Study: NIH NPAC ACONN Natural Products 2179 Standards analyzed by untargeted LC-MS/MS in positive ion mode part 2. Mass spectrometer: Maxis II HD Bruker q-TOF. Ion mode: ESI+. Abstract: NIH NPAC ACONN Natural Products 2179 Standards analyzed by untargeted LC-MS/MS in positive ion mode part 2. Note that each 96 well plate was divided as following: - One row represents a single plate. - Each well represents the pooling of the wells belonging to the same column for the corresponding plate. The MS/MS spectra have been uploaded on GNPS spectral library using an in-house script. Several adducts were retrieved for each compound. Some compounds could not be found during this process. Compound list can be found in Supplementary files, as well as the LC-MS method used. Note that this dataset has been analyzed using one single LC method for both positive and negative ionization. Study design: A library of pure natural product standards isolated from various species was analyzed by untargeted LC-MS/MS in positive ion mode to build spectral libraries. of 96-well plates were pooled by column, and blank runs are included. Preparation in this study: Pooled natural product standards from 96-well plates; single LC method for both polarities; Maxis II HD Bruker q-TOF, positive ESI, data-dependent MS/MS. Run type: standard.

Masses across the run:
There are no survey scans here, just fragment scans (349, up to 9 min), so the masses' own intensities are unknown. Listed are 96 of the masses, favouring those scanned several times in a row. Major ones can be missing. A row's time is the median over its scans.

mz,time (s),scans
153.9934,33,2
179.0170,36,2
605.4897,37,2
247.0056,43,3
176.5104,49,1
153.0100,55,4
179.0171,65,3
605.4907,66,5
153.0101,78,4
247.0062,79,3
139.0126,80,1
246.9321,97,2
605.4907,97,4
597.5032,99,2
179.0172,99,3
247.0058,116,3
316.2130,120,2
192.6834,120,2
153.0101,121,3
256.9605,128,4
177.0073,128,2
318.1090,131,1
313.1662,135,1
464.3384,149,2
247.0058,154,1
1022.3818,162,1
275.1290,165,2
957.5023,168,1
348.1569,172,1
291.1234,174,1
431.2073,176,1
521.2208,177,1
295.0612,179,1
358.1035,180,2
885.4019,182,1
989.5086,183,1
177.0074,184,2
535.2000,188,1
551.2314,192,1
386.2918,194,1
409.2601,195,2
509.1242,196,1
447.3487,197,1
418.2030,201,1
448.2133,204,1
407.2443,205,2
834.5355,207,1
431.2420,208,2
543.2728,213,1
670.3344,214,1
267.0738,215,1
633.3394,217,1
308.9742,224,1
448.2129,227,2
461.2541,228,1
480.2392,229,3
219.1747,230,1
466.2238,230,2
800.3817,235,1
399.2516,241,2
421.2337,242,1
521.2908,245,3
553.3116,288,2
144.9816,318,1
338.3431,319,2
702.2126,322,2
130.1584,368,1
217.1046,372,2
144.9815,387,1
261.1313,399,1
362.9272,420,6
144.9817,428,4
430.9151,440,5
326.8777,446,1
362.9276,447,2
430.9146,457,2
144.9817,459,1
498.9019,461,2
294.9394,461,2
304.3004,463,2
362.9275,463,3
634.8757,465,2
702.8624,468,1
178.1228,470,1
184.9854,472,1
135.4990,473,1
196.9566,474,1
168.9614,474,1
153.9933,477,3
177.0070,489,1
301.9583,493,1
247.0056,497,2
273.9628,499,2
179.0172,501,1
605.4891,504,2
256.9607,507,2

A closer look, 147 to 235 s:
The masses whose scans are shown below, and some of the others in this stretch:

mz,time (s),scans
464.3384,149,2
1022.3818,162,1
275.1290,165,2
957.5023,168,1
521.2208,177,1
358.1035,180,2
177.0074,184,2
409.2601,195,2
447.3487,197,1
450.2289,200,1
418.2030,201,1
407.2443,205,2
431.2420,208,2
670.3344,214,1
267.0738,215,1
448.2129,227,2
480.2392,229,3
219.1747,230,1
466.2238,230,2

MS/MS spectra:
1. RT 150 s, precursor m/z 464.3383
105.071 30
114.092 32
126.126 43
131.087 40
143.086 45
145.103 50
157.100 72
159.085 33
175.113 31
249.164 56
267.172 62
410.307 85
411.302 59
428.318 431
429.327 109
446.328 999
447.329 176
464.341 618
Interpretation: Likely formula C27H45NO5 ([M+H]+, ion C27H46NO5+). Confidence 0.96.

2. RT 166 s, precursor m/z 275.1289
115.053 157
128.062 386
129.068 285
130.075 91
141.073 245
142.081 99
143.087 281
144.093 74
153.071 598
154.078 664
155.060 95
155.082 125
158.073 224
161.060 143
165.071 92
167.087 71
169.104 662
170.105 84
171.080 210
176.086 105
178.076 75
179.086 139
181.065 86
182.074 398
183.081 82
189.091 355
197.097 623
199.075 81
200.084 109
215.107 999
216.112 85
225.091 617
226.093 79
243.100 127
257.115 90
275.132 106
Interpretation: Ion formula C16H19O4+; adduct and structure open. Confidence 1.00.

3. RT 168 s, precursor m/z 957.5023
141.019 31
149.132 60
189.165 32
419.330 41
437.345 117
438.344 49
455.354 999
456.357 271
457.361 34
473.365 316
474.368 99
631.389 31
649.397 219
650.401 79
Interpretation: Likely formula C48H76O19 ([M+H]+, ion C48H77O19+). Confidence 0.95.

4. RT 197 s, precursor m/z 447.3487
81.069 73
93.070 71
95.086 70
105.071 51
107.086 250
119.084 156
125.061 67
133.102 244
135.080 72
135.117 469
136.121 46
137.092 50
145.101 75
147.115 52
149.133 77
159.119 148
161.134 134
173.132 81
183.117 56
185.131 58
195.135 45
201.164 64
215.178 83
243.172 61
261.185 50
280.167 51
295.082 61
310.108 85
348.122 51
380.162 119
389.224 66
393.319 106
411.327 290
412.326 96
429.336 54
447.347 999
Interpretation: Ion formula C28H47O4+; adduct and structure open. Confidence 0.99.

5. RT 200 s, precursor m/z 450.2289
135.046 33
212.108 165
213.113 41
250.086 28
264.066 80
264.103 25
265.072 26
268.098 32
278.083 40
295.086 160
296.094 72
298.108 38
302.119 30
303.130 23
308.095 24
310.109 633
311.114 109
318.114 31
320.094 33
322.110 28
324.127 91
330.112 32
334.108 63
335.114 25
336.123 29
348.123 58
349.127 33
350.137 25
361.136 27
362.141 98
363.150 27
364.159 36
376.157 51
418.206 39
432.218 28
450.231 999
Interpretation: Ion formula C27H32NO5+; adduct and structure open. Confidence 0.99.
Candidates, with the chance of each:
  Yaequinolone J1, COc1ccc(C2(O)c3c(ccc4c3OC(C)(CCC=C(C)C)C=C4)NC(=O)C2OC)cc1 as [M+H]+: 0.15
  COc1ccc(C2(O)c3c(ccc(C=CC(C)(O)CCC=C(C)C)c3O)NC(=O)C2OC)cc1 as [M+H-H2O]+: 0.10
  Penigequinolone A, COc1ccc(C2(O)c3c(ccc(C=CC4(C)CCC(C)(C)CO4)c3O)NC(=O)C2OC)cc1 as [M+H-H2O]+: 0.10
  Pesimquinolone A, COc1ccc(C2(O)c3c(ccc(C4C=C(C)CCC4C(C)(C)O)c3O)NC(=O)C2OC)cc1 as [M+H-H2O]+: 0.05
  other: 0.60

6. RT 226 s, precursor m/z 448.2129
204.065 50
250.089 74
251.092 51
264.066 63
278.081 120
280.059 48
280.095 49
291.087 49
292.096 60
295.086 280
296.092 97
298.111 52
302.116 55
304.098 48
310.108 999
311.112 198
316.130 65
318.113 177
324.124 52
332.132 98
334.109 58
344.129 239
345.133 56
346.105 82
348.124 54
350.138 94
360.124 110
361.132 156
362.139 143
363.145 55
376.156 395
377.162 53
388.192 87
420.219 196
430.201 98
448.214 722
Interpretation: Ion formula C27H30NO5+; adduct and structure open. Confidence 0.96.
Candidates for C27H31NO6 [M+H-H2O]+, with the chance of each:
  COc1ccc(C2(O)c3c(ccc(C=CC(C)=CCC4OC4(C)C)c3O)NC(=O)C2OC)cc1: 0.14
  other: 0.86

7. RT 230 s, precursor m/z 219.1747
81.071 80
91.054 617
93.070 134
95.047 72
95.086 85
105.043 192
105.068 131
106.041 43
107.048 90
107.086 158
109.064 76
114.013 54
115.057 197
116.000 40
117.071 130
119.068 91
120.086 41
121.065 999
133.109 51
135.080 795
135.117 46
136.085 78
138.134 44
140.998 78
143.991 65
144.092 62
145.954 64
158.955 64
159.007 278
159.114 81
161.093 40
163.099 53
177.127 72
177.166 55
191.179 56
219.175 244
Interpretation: Ion formula C15H23O+; adduct and structure open. Confidence 0.99.

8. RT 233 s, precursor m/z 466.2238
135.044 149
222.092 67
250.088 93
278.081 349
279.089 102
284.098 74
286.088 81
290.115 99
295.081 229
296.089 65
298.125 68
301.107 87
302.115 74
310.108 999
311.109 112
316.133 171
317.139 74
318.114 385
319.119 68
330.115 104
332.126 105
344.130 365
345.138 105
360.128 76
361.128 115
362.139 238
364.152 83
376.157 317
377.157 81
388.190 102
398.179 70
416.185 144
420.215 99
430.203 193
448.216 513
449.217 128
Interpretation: Ion formula C27H32NO6+; adduct and structure open. Confidence 1.00.

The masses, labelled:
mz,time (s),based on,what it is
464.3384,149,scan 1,probably C27H45NO5 [M+H]+
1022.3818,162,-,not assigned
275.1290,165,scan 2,C16H19O4+
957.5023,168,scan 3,probably C48H76O19 [M+H]+
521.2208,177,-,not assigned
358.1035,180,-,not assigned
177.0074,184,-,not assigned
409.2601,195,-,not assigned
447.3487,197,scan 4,C28H47O4+
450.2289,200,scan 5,C27H32NO5+
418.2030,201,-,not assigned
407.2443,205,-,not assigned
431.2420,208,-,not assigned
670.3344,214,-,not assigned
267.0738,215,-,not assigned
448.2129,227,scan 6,C27H30NO5+
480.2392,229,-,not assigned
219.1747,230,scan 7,C15H23O+
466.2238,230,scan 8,C27H32NO6+